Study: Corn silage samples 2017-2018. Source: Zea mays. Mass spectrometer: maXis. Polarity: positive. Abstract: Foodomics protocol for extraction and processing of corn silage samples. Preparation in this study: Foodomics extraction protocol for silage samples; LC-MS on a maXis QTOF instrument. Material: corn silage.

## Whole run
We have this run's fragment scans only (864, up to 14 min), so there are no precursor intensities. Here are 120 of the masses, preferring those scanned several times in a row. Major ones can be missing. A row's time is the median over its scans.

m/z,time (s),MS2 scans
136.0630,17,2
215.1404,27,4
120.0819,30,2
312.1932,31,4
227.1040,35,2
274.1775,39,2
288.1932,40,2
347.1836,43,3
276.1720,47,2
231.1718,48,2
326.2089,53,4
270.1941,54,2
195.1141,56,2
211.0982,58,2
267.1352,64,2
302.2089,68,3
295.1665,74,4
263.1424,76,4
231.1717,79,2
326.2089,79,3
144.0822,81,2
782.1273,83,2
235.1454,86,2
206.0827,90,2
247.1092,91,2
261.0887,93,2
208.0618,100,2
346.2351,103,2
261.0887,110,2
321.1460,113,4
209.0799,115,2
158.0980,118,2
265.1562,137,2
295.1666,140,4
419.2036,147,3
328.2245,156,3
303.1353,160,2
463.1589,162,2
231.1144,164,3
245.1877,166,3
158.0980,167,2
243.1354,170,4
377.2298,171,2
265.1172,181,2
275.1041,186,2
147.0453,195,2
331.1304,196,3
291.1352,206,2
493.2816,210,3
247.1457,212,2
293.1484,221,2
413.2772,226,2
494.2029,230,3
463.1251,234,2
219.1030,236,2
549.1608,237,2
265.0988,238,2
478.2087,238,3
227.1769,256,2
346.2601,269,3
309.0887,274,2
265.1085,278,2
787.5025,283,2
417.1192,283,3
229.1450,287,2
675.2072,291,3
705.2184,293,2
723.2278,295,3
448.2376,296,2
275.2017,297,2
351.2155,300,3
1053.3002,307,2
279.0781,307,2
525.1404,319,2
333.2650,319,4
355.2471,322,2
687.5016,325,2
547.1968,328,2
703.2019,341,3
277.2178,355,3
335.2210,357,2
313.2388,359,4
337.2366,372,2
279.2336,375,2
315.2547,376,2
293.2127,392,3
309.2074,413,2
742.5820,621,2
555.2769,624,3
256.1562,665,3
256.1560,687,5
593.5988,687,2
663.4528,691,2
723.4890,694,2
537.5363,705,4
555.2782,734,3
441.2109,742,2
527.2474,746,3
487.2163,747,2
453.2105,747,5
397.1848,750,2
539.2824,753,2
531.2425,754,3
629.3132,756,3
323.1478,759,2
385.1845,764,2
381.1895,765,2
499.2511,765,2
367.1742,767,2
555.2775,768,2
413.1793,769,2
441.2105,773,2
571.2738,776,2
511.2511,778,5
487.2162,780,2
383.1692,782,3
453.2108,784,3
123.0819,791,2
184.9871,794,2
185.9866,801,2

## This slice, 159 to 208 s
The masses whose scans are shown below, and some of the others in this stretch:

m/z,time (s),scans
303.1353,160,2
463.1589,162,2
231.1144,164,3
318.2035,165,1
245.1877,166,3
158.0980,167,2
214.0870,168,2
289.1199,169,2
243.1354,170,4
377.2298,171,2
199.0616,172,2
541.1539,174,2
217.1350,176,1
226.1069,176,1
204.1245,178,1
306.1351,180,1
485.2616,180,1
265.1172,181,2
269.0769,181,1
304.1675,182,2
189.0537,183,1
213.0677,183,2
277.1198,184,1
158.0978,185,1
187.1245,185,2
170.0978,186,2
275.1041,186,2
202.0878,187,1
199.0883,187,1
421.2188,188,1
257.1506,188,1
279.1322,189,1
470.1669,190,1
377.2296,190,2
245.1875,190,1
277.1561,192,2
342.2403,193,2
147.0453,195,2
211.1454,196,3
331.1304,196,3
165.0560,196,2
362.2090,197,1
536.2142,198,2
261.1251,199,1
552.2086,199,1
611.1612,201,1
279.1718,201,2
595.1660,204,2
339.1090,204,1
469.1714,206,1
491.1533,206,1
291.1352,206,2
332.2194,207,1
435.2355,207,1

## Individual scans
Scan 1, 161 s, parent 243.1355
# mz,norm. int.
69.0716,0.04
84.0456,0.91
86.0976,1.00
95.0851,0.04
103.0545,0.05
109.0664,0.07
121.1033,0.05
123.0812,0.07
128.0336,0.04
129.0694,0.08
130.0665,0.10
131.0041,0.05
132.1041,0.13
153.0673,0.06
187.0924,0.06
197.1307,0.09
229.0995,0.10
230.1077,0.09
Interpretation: Ion formula C11H19N2O4+; adduct and structure open. Likely class: Carboxylic acids and derivatives.
Annotated peaks: m/z 197.1307 C10H17N2O2+ loss of CH2O2; m/z 153.0673 C7H9N2O2+ loss of C4H10O2; m/z 132.1041 C6H14NO2+; m/z 130.0665 C9H8N+; m/z 123.0812 C8H11O+; m/z 121.1033 C9H13+; m/z 109.0664 C7H9O+; m/z 103.0545 C8H7+; m/z 86.0976 C5H12N+; m/z 84.0456 C4H6NO+; m/z 69.0716 C5H9+

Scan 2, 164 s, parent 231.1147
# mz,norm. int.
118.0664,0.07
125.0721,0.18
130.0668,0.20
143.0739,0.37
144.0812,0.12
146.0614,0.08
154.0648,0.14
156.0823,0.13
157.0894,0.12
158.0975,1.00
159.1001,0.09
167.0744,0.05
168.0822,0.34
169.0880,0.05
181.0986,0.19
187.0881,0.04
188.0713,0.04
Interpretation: Level 2: Tetrahydroharman-3-carboxylic acid | C13H14N2O2 | [M+H]+ | CC1NC(C(=O)O)Cc2c1[nH]c1ccccc21. Class: Alkaloids and derivatives / Harmala alkaloids.
Annotated peaks: m/z 188.0713 C11H10NO2+ loss of C2H5N; m/z 168.0822 C12H10N+ loss of CH5NO2; m/z 158.0975 C11H12N+ loss of C2H3NO2; m/z 157.0894 C11H11N+•; m/z 156.0823 C11H10N+ loss of C2H5NO2; m/z 146.0614 C9H8NO+ loss of C4H7NO; m/z 144.0812 C10H10N+ loss of C3H5NO2; m/z 143.0739 C10H9N+•; m/z 130.0668 C9H8N+ indolylmethyl (quinolinium); m/z 118.0664 C8H8N+

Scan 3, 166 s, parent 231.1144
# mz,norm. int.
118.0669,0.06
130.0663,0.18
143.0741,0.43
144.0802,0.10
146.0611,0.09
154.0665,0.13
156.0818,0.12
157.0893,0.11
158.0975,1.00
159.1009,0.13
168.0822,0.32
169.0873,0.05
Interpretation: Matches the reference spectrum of Tetrahydroharman-3-carboxylic acid. Formula C13H14N2O2, ion [M+H]+, structure CC1NC(C(=O)O)Cc2c1[nH]c1ccccc21. Belongs to Harmala alkaloids.
Annotated peaks: m/z 168.0822 C12H10N+ loss of CH5NO2; m/z 158.0975 C11H12N+ loss of C2H3NO2; m/z 157.0893 C11H11N+•; m/z 156.0818 C11H10N+ loss of C2H5NO2; m/z 154.0665 C11H8N+ loss of C2H7NO2; m/z 146.0611 C9H8NO+ loss of C4H7NO; m/z 143.0741 C10H9N+•; m/z 130.0663 C9H8N+ indolylmethyl (quinolinium); m/z 118.0669 C8H8N+

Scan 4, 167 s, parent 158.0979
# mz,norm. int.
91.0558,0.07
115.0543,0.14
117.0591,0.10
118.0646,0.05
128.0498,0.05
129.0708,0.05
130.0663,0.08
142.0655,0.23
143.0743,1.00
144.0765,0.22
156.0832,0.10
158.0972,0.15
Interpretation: Ion formula C11H12N+; adduct and structure open. May be an in-source fragment.
Annotated peaks: m/z 158.0972 C11H12N+ (precursor); m/z 143.0743 C10H9N+•; m/z 142.0655 C10H8N+ loss of CH4; m/z 130.0663 C9H8N+ loss of C2H4; m/z 129.0708 C10H9+ loss of CH3N; m/z 128.0498 C9H6N+ loss of C2H6; m/z 117.0591 C8H7N+•; m/z 115.0543 C9H7+ loss of C2H5N; m/z 91.0558 C7H7+ loss of C4H5N

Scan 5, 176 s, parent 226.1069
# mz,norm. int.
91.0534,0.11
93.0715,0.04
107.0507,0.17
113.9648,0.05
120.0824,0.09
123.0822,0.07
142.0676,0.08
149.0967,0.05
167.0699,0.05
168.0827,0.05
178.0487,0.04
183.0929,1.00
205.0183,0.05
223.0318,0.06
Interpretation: Ion formula C9H17NNaO4+; adduct and structure open. This ion alone may not settle the call. Some main peaks are unassigned, so the spectrum may be mixed.

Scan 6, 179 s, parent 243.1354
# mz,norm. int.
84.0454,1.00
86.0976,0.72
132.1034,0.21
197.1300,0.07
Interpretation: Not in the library, but it fragments like Pro-ile (CCC(C)C(NC(=O)C1CCCN1)C(=O)O) offset by +13.9793 = +O -H2. Likely C11H18N2O4, observed as [M+H]+. Suggests CH2 oxidized to a carbonyl. The scaffold is a hypothesis.
Annotated peaks: m/z 197.1300 C10H17N2O2+ loss of CH2O2; m/z 132.1034 C6H14NO2+; m/z 86.0976 C5H12N+; m/z 84.0454 C4H6NO+

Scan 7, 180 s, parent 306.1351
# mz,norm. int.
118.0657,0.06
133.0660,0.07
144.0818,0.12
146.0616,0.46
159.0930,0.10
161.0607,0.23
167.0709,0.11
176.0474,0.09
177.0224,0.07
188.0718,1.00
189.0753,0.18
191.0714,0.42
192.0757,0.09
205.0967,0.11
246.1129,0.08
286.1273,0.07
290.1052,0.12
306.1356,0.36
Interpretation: C16H20NO5+; most likely C16H19NO5 as [M+H]+. No structure assigned.
Annotated peaks: m/z 306.1356 C16H20NO5+ (precursor); m/z 290.1052 C15H16NO5+ loss of CH4; m/z 246.1129 C14H16NO3+ loss of C2H4O2; m/z 191.0714 C11H11O3+; m/z 188.0718 C11H10NO2+; m/z 167.0709 C9H11O3+; m/z 161.0607 C10H9O2+; m/z 146.0616 C9H8NO+; m/z 144.0818 C10H10N+; m/z 133.0660 C9H9O+; m/z 118.0657 C8H8N+

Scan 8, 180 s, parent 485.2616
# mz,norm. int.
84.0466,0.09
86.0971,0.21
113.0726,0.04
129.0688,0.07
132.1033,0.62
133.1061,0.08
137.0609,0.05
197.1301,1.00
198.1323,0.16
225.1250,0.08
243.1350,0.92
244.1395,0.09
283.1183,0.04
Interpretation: Best ion formula, uncertain: C22H37N4O8+. Likely class: Carboxylic acids and derivatives.
Annotated peaks: m/z 243.1350 C11H19N2O4+; m/z 225.1250 C11H17N2O3+; m/z 197.1301 C10H17N2O2+; m/z 137.0609 C8H9O2+; m/z 132.1033 C6H14NO2+; m/z 113.0726 C5H9N2O+; m/z 86.0971 C5H12N+

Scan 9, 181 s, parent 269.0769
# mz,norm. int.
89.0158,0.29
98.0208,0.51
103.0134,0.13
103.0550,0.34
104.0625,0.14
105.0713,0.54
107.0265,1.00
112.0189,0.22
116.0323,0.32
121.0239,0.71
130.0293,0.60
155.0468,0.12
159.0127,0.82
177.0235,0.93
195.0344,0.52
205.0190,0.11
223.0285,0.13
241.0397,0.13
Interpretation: Small ions: 103.0550 C8H7+. No confident formula. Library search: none.

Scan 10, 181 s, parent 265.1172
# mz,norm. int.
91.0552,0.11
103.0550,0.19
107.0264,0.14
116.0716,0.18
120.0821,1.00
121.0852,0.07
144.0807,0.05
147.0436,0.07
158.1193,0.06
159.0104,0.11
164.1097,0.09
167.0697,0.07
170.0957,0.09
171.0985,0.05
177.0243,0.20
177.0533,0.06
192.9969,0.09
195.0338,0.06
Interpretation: Ion formula C11H18N2NaO4+; adduct and structure open. Likely class: Carboxylic acids and derivatives. This ion alone may not settle the call.
Annotated peaks: m/z 177.0533 C8H10NaO3+ loss of C3H8N2O; m/z 170.0957 C10H13NNa+ loss of CH5NO4; m/z 167.0697 C7H12NaO3+ loss of C4H6N2O; m/z 158.1193 C8H16NO2+; m/z 147.0436 C7H8NaO2+; m/z 144.0807 C8H11NNa+; m/z 120.0821 C8H10N+; m/z 116.0716 C5H10NO2+; m/z 103.0550 C8H7+; m/z 91.0552 C7H7+

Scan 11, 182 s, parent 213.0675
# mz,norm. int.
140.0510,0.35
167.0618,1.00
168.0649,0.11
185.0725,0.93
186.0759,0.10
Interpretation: C12H9N2O2+; most likely C12H8N2O2 as [M+H]+. No structure assigned.
Possible structures for C12H8N2O2 [M+H]+ (probability): 9H-pyrido[3,4-b]indole-3-carboxylic acid, O=C(O)c1cc2c(cn1)[nH]c1ccccc12: 0.43; 9H-Pyrido[3,4-b]indole-1-carboxylic acid, O=C(O)c1nccc2c1[nH]c1ccccc12: 0.05; other: 0.52
Annotated peaks: m/z 185.0725 C11H9N2O+ loss of CO; m/z 167.0618 C11H7N2+ loss of CH2O2; m/z 140.0510 C10H6N+ loss of C2H3NO2

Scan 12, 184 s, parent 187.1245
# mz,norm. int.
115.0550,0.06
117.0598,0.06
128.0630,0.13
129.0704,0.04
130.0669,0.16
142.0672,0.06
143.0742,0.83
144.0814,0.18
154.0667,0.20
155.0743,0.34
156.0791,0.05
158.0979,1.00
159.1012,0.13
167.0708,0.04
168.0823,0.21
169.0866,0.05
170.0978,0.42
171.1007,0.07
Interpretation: Tentatively Tetrahydroharman, CC1NCCc2c1[nH]c1ccccc21 (C12H14N2, [M+H]+).
Possible structures for C12H14N2 [M+H]+ (probability): Tetrahydroharman, CC1NCCc2c1[nH]c1ccccc21: 0.63; 1-methyl-2,3,4,5-tetrahydro-1H-pyrido[4,3-b]indole, CC1NCCc2[nH]c3ccccc3c21: 0.06; other: 0.31
Annotated peaks: m/z 170.0978 C12H12N+ loss of NH3; m/z 158.0979 C11H12N+ loss of CH3N; m/z 155.0743 C11H9N+•; m/z 144.0814 C10H10N+ loss of C2H5N; m/z 143.0742 C10H9N+•; m/z 142.0672 C10H8N+ loss of C2H7N; m/z 130.0669 C9H8N+ loss of C3H7N; m/z 129.0704 C10H9+ loss of C2H6N2; m/z 128.0630 C10H8+•; m/z 115.0550 C9H7+ loss of C3H8N2

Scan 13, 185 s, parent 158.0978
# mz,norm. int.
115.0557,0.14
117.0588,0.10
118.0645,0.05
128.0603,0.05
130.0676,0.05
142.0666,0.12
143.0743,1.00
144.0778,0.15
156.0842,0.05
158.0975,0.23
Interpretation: Ion formula C11H12N+; adduct and structure open. May be an in-source fragment.
Annotated peaks: m/z 158.0975 C11H12N+ (precursor); m/z 143.0743 C10H9N+•; m/z 142.0666 C10H8N+ loss of CH4; m/z 115.0557 C9H7+ loss of C2H5N

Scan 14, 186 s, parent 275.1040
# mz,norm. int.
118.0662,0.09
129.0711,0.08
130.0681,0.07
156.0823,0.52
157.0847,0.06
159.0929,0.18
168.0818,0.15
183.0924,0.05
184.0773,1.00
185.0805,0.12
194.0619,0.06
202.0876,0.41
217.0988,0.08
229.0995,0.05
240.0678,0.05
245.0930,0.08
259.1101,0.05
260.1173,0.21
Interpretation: C14H15N2O4+ fits the precursor's mass; [M+H]+ of C14H14N2O4. Structure not assigned.
Annotated peaks: m/z 245.0930 C13H13N2O3+ loss of CH2O; m/z 240.0678 C14H10NO3+ loss of H2O + NH3; m/z 229.0995 C13H13N2O2+ loss of CH2O2; m/z 217.0988 C12H13N2O2+ loss of C2H2O2; m/z 202.0876 C12H12NO2+ loss of C2H3NO2; m/z 194.0619 C13H8NO+; m/z 184.0773 C12H10NO+ loss of C2H5NO3; m/z 183.0924 C12H11N2+ loss of C2H4O4; m/z 168.0818 C12H10N+; m/z 159.0929 C10H11N2+; m/z 156.0823 C11H10N+; m/z 129.0711 C10H9+; m/z 118.0662 C8H8N+

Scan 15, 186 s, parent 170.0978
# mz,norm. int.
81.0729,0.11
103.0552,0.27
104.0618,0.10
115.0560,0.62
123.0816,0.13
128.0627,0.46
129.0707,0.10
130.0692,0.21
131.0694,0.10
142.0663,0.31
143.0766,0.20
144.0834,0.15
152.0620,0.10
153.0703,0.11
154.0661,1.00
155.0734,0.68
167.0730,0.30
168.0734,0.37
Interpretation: Appears at about the same time as scan 12, and together they fit one molecule, C12H14N2, as [M+H]+ there and [M+H-NH3]+ here. That would make the ion C12H12N+.
Annotated peaks: m/z 155.0734 C11H9N+•; m/z 154.0661 C11H8N+ loss of CH4; m/z 153.0703 C12H9+ loss of NH3; m/z 142.0663 C10H8N+ loss of C2H4; m/z 129.0707 C10H9+ loss of C2H3N; m/z 128.0627 C10H8+•; m/z 115.0560 C9H7+ loss of C3H5N; m/z 103.0552 C8H7+ loss of C4H5N

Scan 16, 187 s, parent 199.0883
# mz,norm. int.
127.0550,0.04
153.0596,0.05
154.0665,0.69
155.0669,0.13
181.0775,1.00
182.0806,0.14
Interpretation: C12H11N2O+; most likely C12H10N2O as [M+H]+. No structure assigned.
Possible structures for C12H10N2O [M+H]+ (probability): OCc1nccc2c1[nH]c1ccccc12: 0.19; 9H-pyrido[3,4-b]indol-3-ylmethanol, OCc1cc2c(cn1)[nH]c1ccccc12: 0.12; other: 0.69
Annotated peaks: m/z 181.0775 C12H9N2+ loss of H2O; m/z 154.0665 C11H8N+ loss of CH3NO; m/z 127.0550 C10H7+ loss of C2H4N2O

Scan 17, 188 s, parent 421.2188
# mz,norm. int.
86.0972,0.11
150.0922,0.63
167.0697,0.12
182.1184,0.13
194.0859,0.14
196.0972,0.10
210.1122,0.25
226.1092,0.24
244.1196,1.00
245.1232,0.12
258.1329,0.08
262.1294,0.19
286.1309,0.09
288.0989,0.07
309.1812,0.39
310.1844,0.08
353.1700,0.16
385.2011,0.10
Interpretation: Small ions: 86.0972 C5H12N+. No confident formula. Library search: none.

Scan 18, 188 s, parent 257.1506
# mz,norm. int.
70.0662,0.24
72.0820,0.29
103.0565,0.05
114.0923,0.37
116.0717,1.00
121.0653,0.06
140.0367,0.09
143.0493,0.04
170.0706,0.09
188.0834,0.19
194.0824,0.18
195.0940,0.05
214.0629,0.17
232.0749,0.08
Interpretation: C12H21N2O4+; most likely C12H20N2O4 as [M+H]+. No structure assigned. Likely class: Carboxylic acids and derivatives.
Possible structures for C12H20N2O4 [M+H]+ (probability): CC(=O)NC(C(=O)N1CCCC1C(=O)O)C(C)C: 0.17; other: 0.83
Annotated peaks: m/z 194.0824 C10H12NO3+; m/z 143.0493 C10H7O+; m/z 121.0653 C8H9O+; m/z 116.0717 C5H10NO2+; m/z 114.0923 C6H12NO+; m/z 72.0820 C4H10N+; m/z 70.0662 C4H8N+

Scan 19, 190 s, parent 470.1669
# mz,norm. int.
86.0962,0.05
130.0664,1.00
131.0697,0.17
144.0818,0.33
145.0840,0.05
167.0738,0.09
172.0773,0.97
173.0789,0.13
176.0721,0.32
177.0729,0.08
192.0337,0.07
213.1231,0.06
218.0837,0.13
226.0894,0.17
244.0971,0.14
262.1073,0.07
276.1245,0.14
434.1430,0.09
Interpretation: C21H28NO11+; most likely C21H27NO11 as [M+H]+. No structure assigned.
Possible structures for C21H27NO11 [M+H]+ (probability): O=C(Cc1cn(C2OC(CO)C(O)C2O)c2ccccc12)OCC1OC(O)C(O)C(O)C1O (in silico): 0.09; O=C(O)Cc1cn(C2OCC(O)C(O)C2OC2OC(CO)C(O)C(O)C2O)c2ccccc12: 0.04; O=C(Cc1cn(C2OC(CO)C(O)C2O)c2ccccc12)OC1OC(CO)C(O)C(O)C1O (in silico): 0.03; other: 0.84
Annotated peaks: m/z 276.1245 C15H18NO4+; m/z 244.0971 C11H16O6+•; m/z 226.0894 C14H12NO2+; m/z 218.0837 C12H12NO3+; m/z 176.0721 C10H10NO2+; m/z 172.0773 C11H10NO+; m/z 144.0818 C10H10N+; m/z 130.0664 C9H8N+; m/z 86.0962 C5H12N+

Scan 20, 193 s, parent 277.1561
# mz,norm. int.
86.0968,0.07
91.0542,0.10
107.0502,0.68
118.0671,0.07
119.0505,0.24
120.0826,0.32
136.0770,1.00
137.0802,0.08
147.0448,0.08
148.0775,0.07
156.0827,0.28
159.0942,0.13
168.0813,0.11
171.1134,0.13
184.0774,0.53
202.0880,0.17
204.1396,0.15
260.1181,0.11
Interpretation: Tentatively Cyclo(Tyr-Leu), CC(C)CC1NC(=O)C(Cc2ccc(O)cc2)NC1=O or a related isomer (C15H20N2O3, [M+H]+). Likely class: Carboxylic acids and derivatives.
Annotated peaks: m/z 204.1396 C13H18NO+ loss of C2H3NO2; m/z 202.0880 C12H12NO2+ loss of C3H9NO; m/z 184.0774 C12H10NO+; m/z 171.1134 C8H15N2O2+; m/z 168.0813 C12H10N+; m/z 156.0827 C11H10N+; m/z 148.0775 C9H10NO+; m/z 147.0448 C9H7O2+; m/z 136.0770 C8H10NO+; m/z 120.0826 C8H10N+; m/z 119.0505 C8H7O+; m/z 118.0671 C8H8N+; m/z 107.0502 C7H7O+; m/z 91.0542 C7H7+; m/z 86.0968 C5H12N+

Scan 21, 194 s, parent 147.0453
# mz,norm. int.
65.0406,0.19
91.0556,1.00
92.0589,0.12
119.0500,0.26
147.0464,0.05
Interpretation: Ion formula C9H7O2+; adduct and structure open.
Annotated peaks: m/z 147.0464 C9H7O2+ (precursor); m/z 119.0500 C8H7O+ loss of CO; m/z 91.0556 C7H7+ loss of C2O2

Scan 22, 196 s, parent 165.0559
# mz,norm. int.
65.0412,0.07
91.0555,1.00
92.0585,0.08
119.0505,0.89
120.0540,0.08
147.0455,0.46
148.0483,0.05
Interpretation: Ion formula C9H9O3+; adduct and structure open. Likely class: Cinnamic acids and derivatives.
Annotated peaks: m/z 147.0455 C9H7O2+ loss of H2O; m/z 119.0505 C8H7O+ loss of CH2O2; m/z 91.0555 C7H7+ loss of C2H2O3

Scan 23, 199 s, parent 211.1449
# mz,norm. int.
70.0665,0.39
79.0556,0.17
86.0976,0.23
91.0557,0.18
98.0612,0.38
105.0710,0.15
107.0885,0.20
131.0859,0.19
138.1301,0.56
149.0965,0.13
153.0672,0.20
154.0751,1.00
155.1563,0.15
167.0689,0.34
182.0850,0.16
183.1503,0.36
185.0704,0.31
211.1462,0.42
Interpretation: Likely Cyclo(proline-leucine), CC(C)CC1NC(=O)C2CCCN2C1=O or a close isomer (C11H18N2O2, [M+H]+). Likely class: Carboxylic acids and derivatives.
Annotated peaks: m/z 211.1462 C11H19N2O2+ (precursor); m/z 183.1503 C10H19N2O+ loss of CO; m/z 155.1563 C9H19N2+ loss of C2O2; m/z 154.0751 C7H10N2O2+•; m/z 153.0672 C7H9N2O2+ loss of C4H10; m/z 149.0965 C10H13O+ loss of CH6N2O; m/z 138.1301 C9H16N+ loss of C2H3NO2; m/z 131.0859 C10H11+; m/z 105.0710 C8H9+; m/z 98.0612 C5H8NO+; m/z 91.0557 C7H7+; m/z 86.0976 C5H12N+; m/z 79.0556 C6H7+; m/z 70.0665 C4H8N+

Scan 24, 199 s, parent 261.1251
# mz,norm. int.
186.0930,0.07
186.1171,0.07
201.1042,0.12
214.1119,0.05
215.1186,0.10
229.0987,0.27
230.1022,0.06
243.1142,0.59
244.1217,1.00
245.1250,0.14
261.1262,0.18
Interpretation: C14H17N2O3+; most likely C14H16N2O3 as [M+H]+. No structure assigned.
Annotated peaks: m/z 261.1262 C14H17N2O3+ (precursor); m/z 244.1217 C14H16N2O2+•; m/z 243.1142 C14H15N2O2+ loss of H2O; m/z 229.0987 C13H13N2O2+ loss of CH4O; m/z 215.1186 C13H15N2O+ loss of CH2O2; m/z 201.1042 C12H13N2O+ loss of C2H4O2; m/z 186.0930 C12H12NO+ loss of C2H5NO2

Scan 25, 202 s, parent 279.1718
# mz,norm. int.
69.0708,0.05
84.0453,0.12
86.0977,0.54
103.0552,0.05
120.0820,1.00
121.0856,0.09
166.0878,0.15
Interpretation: Neutral formula C15H22N2O3 ([M+H]+); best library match H-Leu-Phe-OH, SMILES CC(C)CC(N)C(=O)NC(Cc1ccccc1)C(=O)O. No standard was run, so an isomer is possible.
Annotated peaks: m/z 166.0878 C9H12NO2+; m/z 120.0820 C8H10N+; m/z 103.0552 C8H7+; m/z 86.0977 C5H12N+; m/z 69.0708 C5H9+

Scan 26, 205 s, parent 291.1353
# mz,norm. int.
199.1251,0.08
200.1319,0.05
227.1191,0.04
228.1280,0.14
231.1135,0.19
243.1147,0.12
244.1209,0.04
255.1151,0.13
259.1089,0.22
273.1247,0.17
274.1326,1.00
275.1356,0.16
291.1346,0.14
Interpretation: C15H19N2O4+; most likely C15H18N2O4 as [M+H]+. No structure assigned.
Possible structures for C15H18N2O4 [M+H]+ (probability): COc1ccc(-c2c(C)n([O-])c(C)c(C)[n+]2=O)cc1OC: 0.45; other: 0.55
Annotated peaks: m/z 291.1346 C15H19N2O4+ (precursor); m/z 274.1326 C15H18N2O3+•; m/z 273.1247 C15H17N2O3+ loss of H2O; m/z 259.1089 C14H15N2O3+ loss of CH4O; m/z 255.1151 C15H15N2O2+ loss of 2 H2O; m/z 243.1147 C14H15N2O2+ loss of CH4O2; m/z 231.1135 C13H15N2O2+ loss of C2H4O2; m/z 228.1280 C14H16N2O+•; m/z 227.1191 C14H15N2O+ loss of CH2O2 + H2O; m/z 199.1251 C13H15N2+ loss of C2H4O4

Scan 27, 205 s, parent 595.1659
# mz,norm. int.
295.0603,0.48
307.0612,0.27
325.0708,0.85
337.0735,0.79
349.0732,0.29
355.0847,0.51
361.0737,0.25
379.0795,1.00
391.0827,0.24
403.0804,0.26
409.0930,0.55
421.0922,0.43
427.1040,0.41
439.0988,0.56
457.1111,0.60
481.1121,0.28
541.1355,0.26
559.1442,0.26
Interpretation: Best ion formula, uncertain: C27H31O15+. A better scan would help confirm this.

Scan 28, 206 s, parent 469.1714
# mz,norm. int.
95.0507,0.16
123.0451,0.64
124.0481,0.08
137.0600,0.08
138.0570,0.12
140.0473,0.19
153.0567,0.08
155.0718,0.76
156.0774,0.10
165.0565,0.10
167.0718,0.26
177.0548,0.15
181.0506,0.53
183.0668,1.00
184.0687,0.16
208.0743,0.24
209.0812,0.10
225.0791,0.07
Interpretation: Ion formula C22H29O11+; adduct and structure open.
Annotated peaks: m/z 225.0791 C11H13O5+; m/z 209.0812 C11H13O4+; m/z 208.0743 C11H12O4+•; m/z 183.0668 C9H11O4+; m/z 181.0506 C9H9O4+; m/z 167.0718 C9H11O3+; m/z 165.0565 C9H9O3+; m/z 155.0718 C8H11O3+; m/z 153.0567 C8H9O3+; m/z 140.0473 C7H8O3+•; m/z 137.0600 C8H9O2+; m/z 123.0451 C7H7O2+; m/z 95.0507 C6H7O+

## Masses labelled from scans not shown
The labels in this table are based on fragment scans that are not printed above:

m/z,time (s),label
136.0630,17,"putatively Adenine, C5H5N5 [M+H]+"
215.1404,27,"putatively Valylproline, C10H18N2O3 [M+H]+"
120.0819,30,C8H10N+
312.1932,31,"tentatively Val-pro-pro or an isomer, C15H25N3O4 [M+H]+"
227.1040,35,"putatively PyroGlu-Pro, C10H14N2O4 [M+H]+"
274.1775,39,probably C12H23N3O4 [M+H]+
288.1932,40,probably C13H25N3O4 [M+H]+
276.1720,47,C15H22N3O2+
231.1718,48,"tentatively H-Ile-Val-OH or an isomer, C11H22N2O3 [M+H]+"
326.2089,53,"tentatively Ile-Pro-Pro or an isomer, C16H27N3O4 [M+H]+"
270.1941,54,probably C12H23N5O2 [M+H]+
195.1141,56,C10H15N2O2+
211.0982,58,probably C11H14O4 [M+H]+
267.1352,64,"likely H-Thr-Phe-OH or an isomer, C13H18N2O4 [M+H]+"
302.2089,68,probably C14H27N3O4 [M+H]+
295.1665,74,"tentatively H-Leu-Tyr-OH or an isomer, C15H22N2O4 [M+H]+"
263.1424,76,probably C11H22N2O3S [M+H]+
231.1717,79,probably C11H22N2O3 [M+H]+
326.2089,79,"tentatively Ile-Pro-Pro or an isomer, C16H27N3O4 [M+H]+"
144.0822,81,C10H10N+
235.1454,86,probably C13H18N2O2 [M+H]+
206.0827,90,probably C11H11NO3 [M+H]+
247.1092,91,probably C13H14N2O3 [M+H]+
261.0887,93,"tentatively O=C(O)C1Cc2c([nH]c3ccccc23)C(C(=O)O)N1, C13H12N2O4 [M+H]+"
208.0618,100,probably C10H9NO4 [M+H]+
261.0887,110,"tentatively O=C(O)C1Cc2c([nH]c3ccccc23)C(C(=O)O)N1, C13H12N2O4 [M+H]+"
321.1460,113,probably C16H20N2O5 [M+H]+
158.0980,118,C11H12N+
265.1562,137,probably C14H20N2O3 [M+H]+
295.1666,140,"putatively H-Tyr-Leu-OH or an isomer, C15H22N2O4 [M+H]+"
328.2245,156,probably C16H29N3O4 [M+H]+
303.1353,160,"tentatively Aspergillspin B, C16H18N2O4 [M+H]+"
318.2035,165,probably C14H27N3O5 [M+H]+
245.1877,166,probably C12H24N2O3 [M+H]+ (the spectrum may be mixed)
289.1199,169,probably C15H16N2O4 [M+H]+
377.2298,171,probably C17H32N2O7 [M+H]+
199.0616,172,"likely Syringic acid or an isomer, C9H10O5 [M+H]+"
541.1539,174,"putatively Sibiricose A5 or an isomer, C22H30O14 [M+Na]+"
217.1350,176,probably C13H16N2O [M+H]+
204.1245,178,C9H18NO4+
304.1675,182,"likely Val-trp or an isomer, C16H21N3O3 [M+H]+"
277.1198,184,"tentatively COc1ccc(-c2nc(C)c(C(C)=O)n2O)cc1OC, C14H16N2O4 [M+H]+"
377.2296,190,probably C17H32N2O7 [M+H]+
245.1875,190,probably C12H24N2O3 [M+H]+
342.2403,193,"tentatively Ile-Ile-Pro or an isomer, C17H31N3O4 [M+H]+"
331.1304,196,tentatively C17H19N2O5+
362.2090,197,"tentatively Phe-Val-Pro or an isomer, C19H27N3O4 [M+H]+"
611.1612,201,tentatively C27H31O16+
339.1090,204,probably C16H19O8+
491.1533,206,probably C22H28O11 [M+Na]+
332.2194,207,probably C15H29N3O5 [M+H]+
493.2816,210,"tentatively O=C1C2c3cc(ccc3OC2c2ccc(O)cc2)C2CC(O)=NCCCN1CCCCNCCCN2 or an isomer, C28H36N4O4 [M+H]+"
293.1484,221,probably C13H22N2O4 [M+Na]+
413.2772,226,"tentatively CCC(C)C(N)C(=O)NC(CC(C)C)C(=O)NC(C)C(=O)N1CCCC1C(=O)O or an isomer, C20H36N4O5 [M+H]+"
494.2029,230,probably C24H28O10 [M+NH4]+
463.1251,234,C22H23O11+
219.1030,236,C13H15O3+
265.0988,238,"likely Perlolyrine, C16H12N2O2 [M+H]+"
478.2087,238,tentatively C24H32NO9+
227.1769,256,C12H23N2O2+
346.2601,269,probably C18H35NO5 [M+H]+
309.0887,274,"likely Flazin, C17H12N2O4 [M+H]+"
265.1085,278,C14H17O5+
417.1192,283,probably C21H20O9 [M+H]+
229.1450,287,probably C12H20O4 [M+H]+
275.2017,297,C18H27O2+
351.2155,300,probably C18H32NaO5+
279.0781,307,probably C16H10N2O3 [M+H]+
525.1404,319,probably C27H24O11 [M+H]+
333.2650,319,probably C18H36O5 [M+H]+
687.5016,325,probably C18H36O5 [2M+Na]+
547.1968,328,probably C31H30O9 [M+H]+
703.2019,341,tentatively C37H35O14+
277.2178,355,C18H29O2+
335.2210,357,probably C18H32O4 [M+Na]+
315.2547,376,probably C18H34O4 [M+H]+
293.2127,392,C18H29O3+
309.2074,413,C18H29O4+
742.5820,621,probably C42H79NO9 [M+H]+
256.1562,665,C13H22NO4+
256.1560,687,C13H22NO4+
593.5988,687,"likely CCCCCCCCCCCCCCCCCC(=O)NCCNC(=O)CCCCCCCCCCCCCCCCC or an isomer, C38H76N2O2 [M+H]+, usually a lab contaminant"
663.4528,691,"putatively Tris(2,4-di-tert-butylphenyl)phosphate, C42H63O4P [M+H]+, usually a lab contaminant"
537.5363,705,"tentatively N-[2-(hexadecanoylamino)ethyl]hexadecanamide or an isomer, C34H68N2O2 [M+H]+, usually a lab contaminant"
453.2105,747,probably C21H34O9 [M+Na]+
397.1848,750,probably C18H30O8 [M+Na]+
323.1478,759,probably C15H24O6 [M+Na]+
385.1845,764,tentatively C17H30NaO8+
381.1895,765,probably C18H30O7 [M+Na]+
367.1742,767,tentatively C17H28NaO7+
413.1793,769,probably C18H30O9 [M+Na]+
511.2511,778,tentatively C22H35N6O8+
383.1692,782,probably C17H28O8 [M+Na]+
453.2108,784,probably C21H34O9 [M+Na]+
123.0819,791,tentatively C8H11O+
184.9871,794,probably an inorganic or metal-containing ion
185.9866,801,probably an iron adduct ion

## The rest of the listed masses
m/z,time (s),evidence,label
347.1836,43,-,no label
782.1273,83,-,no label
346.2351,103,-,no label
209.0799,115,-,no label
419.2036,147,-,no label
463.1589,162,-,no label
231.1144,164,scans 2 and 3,"putatively Tetrahydroharman-3-carboxylic acid, C13H14N2O2 [M+H]+"
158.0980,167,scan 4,C11H12N+
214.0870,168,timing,probably [M+H-NH3]+ of the molecule that gives 231.1144 (putatively Tetrahydroharman-3-carboxylic acid)
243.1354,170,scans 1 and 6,probably C11H18N2O4 [M+H]+
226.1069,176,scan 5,probably C9H17NNaO4+ (the spectrum may be mixed)
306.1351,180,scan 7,probably C16H19NO5 [M+H]+
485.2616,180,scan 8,tentatively C22H37N4O8+
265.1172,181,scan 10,probably C11H18N2NaO4+
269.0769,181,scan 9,no label
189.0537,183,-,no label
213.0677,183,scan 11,probably C12H8N2O2 [M+H]+
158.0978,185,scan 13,C11H12N+
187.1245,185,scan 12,"tentatively Tetrahydroharman, C12H14N2 [M+H]+"
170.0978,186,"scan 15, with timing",probably [M+H-NH3]+ of the molecule that gives 187.1245 (tentatively Tetrahydroharman)
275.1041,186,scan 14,probably C14H14N2O4 [M+H]+
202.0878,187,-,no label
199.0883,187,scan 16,probably C12H10N2O [M+H]+
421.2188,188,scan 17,no label
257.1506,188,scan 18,probably C12H20N2O4 [M+H]+
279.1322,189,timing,probably [M+Na]+ of the molecule that gives 257.1506 (C12H20N2O4)
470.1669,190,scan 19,probably C21H27NO11 [M+H]+
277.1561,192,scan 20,"tentatively Cyclo(Tyr-Leu) or an isomer, C15H20N2O3 [M+H]+"
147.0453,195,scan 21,C9H7O2+
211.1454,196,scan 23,"likely Cyclo(proline-leucine) or an isomer, C11H18N2O2 [M+H]+"
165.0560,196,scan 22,C9H9O3+
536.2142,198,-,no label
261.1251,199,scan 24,probably C14H16N2O3 [M+H]+
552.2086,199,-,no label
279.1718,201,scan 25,"putatively H-Leu-Phe-OH or an isomer, C15H22N2O3 [M+H]+"
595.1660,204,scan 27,tentatively C27H31O15+
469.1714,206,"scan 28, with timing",probably [M+H]+ of the molecule that gives 491.1533 (C22H28O11)
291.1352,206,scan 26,probably C15H18N2O4 [M+H]+
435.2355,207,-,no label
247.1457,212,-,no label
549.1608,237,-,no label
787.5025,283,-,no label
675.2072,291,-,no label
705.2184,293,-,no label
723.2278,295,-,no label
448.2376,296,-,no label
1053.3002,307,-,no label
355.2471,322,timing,probably [M+Na]+ of the molecule that gives 333.2650 (C18H36O5)
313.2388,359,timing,probably [M+H]+ of the molecule that gives 335.2210 (C18H32O4)
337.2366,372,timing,probably [M+Na]+ of the molecule that gives 315.2547 (C18H34O4)
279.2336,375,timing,probably [M+H-2H2O]+ of the molecule that gives 315.2547 (C18H34O4)
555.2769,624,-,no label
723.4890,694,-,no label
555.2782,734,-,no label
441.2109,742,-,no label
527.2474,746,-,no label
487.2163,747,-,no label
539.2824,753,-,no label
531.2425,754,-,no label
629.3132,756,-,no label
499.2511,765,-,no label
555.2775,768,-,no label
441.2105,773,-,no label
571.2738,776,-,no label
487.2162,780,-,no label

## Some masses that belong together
- At 164 s, 2 masses probably come from one molecule, putatively Tetrahydroharman-3-carboxylic acid (C13H14N2O2): 231.1144 [M+H]+ and 214.0870 [M+H-NH3]+.
- At 185 s, 2 masses probably come from one molecule, tentatively Tetrahydroharman (C12H14N2): 187.1245 [M+H]+ and 170.0978 [M+H-NH3]+.
- At 188 s, 2 masses probably come from one molecule, C12H20N2O4: 257.1506 [M+H]+ and 279.1322 [M+Na]+.
- At 206 s, 2 masses probably come from one molecule, C22H28O11: 491.1533 [M+Na]+ and 469.1714 [M+H]+.
- At 319 s, 2 masses probably come from one molecule, C18H36O5: 333.2650 [M+H]+ and 355.2471 [M+Na]+.
- At 357 s, 2 masses probably come from one molecule, C18H32O4: 335.2210 [M+Na]+ and 313.2388 [M+H]+.
- At 376 s, 3 masses probably come from one molecule, C18H34O4: 315.2547 [M+H]+, 337.2366 [M+Na]+ and 279.2336 [M+H-2H2O]+.